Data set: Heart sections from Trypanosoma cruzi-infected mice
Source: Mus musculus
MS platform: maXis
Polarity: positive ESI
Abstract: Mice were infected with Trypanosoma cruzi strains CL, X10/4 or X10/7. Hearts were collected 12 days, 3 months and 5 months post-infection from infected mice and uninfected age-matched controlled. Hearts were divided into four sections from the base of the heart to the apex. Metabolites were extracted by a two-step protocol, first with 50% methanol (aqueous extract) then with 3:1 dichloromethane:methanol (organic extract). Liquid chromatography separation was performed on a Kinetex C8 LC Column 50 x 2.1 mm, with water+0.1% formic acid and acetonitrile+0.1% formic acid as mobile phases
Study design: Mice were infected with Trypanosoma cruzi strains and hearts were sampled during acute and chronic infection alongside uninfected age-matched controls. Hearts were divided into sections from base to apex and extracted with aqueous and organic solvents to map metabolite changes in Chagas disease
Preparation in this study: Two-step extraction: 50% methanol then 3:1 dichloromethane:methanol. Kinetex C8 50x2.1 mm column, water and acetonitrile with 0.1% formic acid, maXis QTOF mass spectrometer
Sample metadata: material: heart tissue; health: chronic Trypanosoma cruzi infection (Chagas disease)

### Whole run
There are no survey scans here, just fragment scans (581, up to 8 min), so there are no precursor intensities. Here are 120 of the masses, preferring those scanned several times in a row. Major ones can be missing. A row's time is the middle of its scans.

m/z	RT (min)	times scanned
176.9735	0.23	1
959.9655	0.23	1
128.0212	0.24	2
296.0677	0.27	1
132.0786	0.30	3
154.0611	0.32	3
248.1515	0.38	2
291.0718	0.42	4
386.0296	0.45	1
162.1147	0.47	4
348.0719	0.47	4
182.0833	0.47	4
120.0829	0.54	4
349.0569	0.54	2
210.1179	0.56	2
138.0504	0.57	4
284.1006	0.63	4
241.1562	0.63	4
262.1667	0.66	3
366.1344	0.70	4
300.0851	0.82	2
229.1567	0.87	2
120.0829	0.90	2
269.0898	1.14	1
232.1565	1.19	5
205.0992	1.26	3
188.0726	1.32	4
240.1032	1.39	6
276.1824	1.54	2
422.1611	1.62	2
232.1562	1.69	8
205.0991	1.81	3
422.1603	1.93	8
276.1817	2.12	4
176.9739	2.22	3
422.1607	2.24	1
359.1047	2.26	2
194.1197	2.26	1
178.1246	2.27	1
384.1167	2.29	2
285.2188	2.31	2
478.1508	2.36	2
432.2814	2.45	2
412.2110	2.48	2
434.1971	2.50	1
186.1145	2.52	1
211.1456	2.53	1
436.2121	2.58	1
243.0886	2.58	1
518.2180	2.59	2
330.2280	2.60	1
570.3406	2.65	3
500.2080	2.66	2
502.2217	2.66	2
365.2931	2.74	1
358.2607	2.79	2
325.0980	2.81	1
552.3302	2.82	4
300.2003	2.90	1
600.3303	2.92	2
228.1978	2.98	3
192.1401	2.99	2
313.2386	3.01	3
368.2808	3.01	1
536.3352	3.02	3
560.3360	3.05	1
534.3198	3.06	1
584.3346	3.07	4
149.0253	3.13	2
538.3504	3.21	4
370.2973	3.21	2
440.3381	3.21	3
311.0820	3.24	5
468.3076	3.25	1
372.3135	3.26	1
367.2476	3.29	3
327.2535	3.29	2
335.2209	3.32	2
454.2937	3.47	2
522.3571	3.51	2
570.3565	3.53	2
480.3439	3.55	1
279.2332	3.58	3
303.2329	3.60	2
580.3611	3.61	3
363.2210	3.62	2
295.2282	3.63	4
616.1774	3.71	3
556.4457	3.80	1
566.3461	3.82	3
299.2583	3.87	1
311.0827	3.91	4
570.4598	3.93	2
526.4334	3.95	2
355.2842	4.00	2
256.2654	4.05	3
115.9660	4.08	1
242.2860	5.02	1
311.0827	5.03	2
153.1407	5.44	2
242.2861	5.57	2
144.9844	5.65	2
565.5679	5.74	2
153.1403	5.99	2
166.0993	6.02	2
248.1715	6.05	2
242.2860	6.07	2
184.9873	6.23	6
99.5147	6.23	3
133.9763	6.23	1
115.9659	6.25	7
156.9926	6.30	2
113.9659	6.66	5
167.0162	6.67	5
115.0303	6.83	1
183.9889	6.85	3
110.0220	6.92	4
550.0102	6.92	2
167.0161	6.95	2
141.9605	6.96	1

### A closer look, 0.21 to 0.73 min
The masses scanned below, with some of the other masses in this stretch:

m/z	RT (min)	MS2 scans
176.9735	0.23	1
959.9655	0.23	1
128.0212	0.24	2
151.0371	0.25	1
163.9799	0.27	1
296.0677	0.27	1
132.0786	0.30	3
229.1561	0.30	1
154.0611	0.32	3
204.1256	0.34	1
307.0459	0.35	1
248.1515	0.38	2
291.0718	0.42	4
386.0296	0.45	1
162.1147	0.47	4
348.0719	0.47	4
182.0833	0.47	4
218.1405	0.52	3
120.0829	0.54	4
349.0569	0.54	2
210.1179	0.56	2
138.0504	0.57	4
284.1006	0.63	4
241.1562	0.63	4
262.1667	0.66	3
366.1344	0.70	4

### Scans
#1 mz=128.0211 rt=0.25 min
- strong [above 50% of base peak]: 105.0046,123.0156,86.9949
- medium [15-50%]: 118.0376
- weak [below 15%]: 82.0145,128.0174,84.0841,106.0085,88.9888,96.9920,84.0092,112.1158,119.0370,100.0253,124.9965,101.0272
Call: Neutral losses: CH2O2 to 82.0145. Low-mass fragments fit 84.0092 C3H2NO2+. Formula: undetermined. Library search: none.

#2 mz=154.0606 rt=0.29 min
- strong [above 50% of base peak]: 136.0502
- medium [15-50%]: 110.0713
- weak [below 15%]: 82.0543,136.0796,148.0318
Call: Likely formula C6H7N3O2 ([M+H]+, ion C6H8N3O2+).
Peaks:
- 110.0713 C5H8N3+
- 136.0502 C6H6N3O+

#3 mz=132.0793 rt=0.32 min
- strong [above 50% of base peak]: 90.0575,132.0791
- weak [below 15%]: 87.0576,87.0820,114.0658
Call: Neutral losses: CH3NO to 87.0576. Low-mass fragments fit 87.0820 C5H11O+. Formula: undetermined. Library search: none.

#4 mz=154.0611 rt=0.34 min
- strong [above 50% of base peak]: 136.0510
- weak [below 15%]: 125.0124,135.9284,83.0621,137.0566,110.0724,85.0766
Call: Likely formula C6H7N3O2 ([M+H]+, ion C6H8N3O2+). A better scan would help confirm this.
Peaks:
- 110.0724 C5H8N3+
- 136.0510 C6H6N3O+

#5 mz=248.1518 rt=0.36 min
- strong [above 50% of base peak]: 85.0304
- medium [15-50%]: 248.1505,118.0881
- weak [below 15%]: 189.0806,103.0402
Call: Tentative composition C11H22NO5+. A better scan would help confirm this. Much of the strong signal is not assigned to this ion.

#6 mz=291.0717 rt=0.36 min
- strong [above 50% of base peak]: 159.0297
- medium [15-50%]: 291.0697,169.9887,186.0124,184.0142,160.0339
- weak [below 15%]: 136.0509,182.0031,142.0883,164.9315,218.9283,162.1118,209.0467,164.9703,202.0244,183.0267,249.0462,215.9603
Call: Tentatively Inosine, O=c1nc[nH]c2c1ncn2C1OC(CO)C(O)C1O (C10H12N4O5, [M+Na]+). A better scan would help confirm this.
Chance of each structure for C10H12N4O5 [M+Na]+:
- Inosine, O=c1nc[nH]c2c1ncn2C1OC(CO)C(O)C1O 0.69
- Allopurinol riboside, OCC1OC(n2ncc3c(O)ncnc32)C(O)C1O 0.04
- not listed 0.27
Peaks:
- 136.0509 C6H6N3O+
- 186.0124 C3H5N3NaO5+
- 249.0462 C9H10N2NaO5+
- 291.0697 precursor

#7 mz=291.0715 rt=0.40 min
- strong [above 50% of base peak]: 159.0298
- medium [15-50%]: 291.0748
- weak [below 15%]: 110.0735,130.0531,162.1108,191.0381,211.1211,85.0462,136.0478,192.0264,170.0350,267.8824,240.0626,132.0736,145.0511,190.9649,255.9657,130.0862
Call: Tentatively Inosine, O=c1nc[nH]c2c1ncn2C1OC(CO)C(O)C1O (C10H12N4O5, [M+Na]+). A better scan would help confirm this.
Chance of each structure for C10H12N4O5 [M+Na]+:
- Inosine, O=c1nc[nH]c2c1ncn2C1OC(CO)C(O)C1O 0.69
- Allopurinol riboside, OCC1OC(n2ncc3c(O)ncnc32)C(O)C1O 0.04
- not listed 0.27
Peaks:
- 136.0478 C4H7N3NaO+
- 192.0264 C7H7NNaO4+
- 240.0626 C9H10N3O5+

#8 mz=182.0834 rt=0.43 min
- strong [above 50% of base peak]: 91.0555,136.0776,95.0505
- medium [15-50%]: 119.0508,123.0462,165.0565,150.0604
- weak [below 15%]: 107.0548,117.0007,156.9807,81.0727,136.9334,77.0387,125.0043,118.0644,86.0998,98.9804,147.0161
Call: Neutral losses: NH3 to 165.0565, CH2O2 to 136.0776. Low-mass fragments fit 95.0505 C6H7O+. Formula: undetermined. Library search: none.

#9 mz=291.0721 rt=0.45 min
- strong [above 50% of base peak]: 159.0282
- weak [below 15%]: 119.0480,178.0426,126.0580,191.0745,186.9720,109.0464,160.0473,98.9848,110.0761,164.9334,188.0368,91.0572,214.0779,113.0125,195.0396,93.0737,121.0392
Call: Tentatively Inosine, O=c1nc[nH]c2c1ncn2C1OC(CO)C(O)C1O (C10H12N4O5, [M+Na]+). A better scan would help confirm this.
Chance of each structure for C10H12N4O5 [M+Na]+:
- Inosine, O=c1nc[nH]c2c1ncn2C1OC(CO)C(O)C1O 0.68
- Allopurinol riboside, OCC1OC(n2ncc3c(O)ncnc32)C(O)C1O 0.04
- not listed 0.28
Peaks:
- 121.0392 C6H5N2O+
- 159.0282 C5H4N4NaO+
- 160.0473 C6H7N3NaO+

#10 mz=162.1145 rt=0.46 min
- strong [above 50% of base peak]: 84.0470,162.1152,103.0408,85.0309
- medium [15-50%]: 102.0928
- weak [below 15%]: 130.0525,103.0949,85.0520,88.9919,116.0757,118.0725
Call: Neutral losses: C3H9N to 103.0408, C2H4O2 to 102.0928. Low-mass fragments fit 102.0928 C5H12NO+. Formula: undetermined. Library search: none.

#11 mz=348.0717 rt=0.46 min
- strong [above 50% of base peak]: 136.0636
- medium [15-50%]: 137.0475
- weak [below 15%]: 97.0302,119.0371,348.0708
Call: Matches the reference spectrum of adenosine 5'-monophosphate. Formula C10H14N5O7P, ion [M+H]+, structure c1nc2c(N)ncnc2n1C1OC(COP(=O)(O)O)C(O)C1O.

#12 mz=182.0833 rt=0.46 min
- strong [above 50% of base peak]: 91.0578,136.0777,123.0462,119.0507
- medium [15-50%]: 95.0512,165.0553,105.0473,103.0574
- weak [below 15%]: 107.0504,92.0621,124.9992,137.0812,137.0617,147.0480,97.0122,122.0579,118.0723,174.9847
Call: Tentative composition C9H12NO3+. A better scan would help confirm this. Much of the strong signal is not assigned to this ion.

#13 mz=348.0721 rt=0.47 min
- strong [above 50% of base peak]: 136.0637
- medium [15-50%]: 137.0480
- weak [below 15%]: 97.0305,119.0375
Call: Level 2: adenosine 5'-monophosphate | C10H14N5O7P | [M+H]+ | Nc1ncnc2c1ncn2C1OC(COP(=O)(O)O)C(O)C1O

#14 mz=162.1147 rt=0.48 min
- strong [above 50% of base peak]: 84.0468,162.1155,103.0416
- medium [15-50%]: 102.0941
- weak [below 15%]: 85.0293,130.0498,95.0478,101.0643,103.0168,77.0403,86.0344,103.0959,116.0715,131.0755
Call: Neutral losses: C3H9N to 103.0416, C2H4O2 to 102.0941. Formula: undetermined. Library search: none.

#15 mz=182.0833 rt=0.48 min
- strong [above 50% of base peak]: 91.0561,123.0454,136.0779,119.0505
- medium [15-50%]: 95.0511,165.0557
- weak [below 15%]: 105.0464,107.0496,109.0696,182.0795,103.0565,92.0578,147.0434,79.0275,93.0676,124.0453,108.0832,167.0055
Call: Tentative composition C9H12NO3+. A better scan would help confirm this.

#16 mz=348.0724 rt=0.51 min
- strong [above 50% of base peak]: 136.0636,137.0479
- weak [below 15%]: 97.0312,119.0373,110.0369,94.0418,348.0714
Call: Putatively adenosine 5'-monophosphate (C10H14N5O7P, [M+H]+): Nc1ncnc2c1ncn2C1OC(COP(=O)(O)O)C(O)C1O

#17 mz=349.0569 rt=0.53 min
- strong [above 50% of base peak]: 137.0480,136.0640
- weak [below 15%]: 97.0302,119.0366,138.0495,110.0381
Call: Tentatively Inosine-5'-monophosphate, O=c1nc[nH]c2c1ncn2C1OC(COP(=O)(O)O)C(O)C1O (C10H13N4O8P, [M+H]+).
Chance of each structure for C10H13N4O8P [M+H]+:
- Inosine-5'-monophosphate, O=c1nc[nH]c2c1ncn2C1OC(COP(=O)(O)O)C(O)C1O 0.67
- not listed 0.33

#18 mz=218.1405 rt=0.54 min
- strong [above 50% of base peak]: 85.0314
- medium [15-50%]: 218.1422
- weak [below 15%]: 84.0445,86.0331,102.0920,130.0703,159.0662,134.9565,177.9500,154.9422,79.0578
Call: Tentative composition C10H20NO4+. Much of the strong signal is not assigned to this ion.

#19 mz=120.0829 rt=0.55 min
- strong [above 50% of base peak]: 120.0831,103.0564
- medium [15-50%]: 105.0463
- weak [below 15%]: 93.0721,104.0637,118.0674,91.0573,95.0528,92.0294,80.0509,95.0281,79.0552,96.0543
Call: Tentative composition C5H14NS+. The call may need more than this one scan.
Peaks:
- 91.0573 C4H11S+
- 103.0564 C5H11S+
- 120.0831 precursor

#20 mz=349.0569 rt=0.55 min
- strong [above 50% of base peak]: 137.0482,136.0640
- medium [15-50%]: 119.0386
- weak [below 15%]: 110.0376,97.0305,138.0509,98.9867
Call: Tentatively Inosine-5'-monophosphate, O=c1nc[nH]c2c1ncn2C1OC(COP(=O)(O)O)C(O)C1O (C10H13N4O8P, [M+H]+).
Chance of each structure for C10H13N4O8P [M+H]+:
- Inosine-5'-monophosphate, O=c1nc[nH]c2c1ncn2C1OC(COP(=O)(O)O)C(O)C1O 0.66
- not listed 0.34

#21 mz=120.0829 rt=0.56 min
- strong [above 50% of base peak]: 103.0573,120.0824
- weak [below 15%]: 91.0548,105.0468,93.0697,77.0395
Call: Neutral losses: NH3 to 103.0573. Low-mass fragments fit 91.0548 C7H7+. Formula: undetermined. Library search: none.

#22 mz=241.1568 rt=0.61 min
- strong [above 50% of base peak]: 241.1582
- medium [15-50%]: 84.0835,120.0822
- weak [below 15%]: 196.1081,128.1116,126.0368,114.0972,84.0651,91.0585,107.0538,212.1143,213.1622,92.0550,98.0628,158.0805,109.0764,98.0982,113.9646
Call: Neutral losses: CO to 213.1622. Low-mass fragments fit 109.0764 C6H9N2+. Formula: undetermined. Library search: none.

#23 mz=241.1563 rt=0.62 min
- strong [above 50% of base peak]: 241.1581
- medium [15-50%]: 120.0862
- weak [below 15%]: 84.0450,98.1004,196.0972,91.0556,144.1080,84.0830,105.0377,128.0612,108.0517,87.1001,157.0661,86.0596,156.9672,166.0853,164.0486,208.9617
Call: Neutral losses: C2H7N to 196.0972. Low-mass fragments fit 86.0596 C4H8NO+, 84.0450 C4H6NO+. Formula: undetermined. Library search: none.

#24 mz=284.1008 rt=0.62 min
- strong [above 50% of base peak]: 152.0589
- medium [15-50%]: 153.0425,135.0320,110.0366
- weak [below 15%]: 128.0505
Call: Likely formula C10H13N5O5 ([M+H]+, ion C10H14N5O5+).
Chance of each structure for C10H13N5O5 [M+H]+:
- Guanosine, Nc1nc2c(ncn2C2OC(CO)C(O)C2O)c(=O)[nH]1 0.42
- not listed 0.58

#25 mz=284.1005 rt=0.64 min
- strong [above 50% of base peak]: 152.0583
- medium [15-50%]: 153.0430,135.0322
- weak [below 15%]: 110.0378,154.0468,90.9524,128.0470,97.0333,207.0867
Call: Likely formula C10H13N5O5 ([M+H]+, ion C10H14N5O5+).
Chance of each structure for C10H13N5O5 [M+H]+:
- Guanosine, Nc1nc2c(ncn2C2OC(CO)C(O)C2O)c(=O)[nH]1 0.42
- not listed 0.58

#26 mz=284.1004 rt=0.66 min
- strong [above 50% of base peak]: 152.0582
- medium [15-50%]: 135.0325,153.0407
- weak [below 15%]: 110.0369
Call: Likely formula C10H13N5O5 ([M+H]+, ion C10H14N5O5+).
Chance of each structure for C10H13N5O5 [M+H]+:
- Guanosine, Nc1nc2c(ncn2C2OC(CO)C(O)C2O)c(=O)[nH]1 0.42
- not listed 0.58
Peaks:
- 153.0407 C5H5N4O2+

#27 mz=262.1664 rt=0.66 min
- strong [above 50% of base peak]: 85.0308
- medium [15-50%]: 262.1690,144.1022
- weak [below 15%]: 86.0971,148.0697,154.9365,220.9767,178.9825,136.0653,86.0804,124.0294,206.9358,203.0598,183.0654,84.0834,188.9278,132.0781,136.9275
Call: Composition C12H24NO5+; not identified further. A better scan would help confirm this. Much of the strong signal is not assigned to this ion.

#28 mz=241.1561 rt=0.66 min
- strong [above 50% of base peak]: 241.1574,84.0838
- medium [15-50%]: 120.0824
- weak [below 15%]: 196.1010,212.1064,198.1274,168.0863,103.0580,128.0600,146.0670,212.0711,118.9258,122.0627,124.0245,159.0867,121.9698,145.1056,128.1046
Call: Tentative composition C12H21N2O3+. A better scan would help confirm this.

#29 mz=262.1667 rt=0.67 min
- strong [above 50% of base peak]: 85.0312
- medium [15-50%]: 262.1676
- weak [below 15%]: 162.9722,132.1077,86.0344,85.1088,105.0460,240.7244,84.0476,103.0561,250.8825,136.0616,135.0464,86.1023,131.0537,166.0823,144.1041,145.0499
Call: Tentative composition C12H24NO5+. A better scan would help confirm this. Much of the strong signal is not assigned to this ion.

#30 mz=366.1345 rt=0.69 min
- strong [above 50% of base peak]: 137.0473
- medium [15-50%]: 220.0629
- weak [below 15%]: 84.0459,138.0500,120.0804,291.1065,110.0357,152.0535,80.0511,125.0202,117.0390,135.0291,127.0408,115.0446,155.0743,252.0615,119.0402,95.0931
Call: Low-mass fragments fit 84.0459 C4H6NO+, 80.0511 C5H6N+. Formula: undetermined. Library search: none.

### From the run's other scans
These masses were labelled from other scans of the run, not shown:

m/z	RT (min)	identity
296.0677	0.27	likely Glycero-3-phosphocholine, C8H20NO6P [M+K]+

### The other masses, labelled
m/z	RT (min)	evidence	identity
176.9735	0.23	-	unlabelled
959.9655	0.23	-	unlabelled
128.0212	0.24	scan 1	unlabelled
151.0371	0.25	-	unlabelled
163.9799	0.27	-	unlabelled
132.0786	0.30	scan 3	unlabelled
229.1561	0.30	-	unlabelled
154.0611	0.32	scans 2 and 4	probably C6H7N3O2 [M+H]+
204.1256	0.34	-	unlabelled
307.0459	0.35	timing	probably [M+K]+ of the molecule that gives 291.0718 (tentatively Inosine)
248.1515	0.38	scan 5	tentatively C11H22NO5+ (the spectrum may be mixed)
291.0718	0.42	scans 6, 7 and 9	tentatively Inosine, C10H12N4O5 [M+Na]+
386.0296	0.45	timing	probably [M+K]+ of the molecule that gives 348.0719 (putatively adenosine 5'-monophosphate)
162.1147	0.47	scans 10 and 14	unlabelled
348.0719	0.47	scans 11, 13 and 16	putatively adenosine 5'-monophosphate, C10H14N5O7P [M+H]+
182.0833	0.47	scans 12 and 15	tentatively C9H12NO3+ (the spectrum may be mixed)
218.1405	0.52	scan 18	tentatively C10H20NO4+ (the spectrum may be mixed)
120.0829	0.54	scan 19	tentatively C5H14NS+
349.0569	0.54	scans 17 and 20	tentatively Inosine-5'-monophosphate, C10H13N4O8P [M+H]+
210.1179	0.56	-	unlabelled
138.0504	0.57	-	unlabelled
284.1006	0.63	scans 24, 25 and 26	probably C10H13N5O5 [M+H]+
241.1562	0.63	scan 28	tentatively C12H21N2O3+
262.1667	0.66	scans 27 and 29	probably C12H24NO5+ (the spectrum may be mixed)
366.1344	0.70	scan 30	unlabelled

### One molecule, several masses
- At 0.42 min, 2 masses probably come from one molecule, tentatively Inosine (C10H12N4O5): 291.0718 [M+Na]+ and 307.0459 [M+K]+.
- At 0.47 min, 2 masses probably come from one molecule, putatively adenosine 5'-monophosphate (C10H14N5O7P): 348.0719 [M+H]+ and 386.0296 [M+K]+.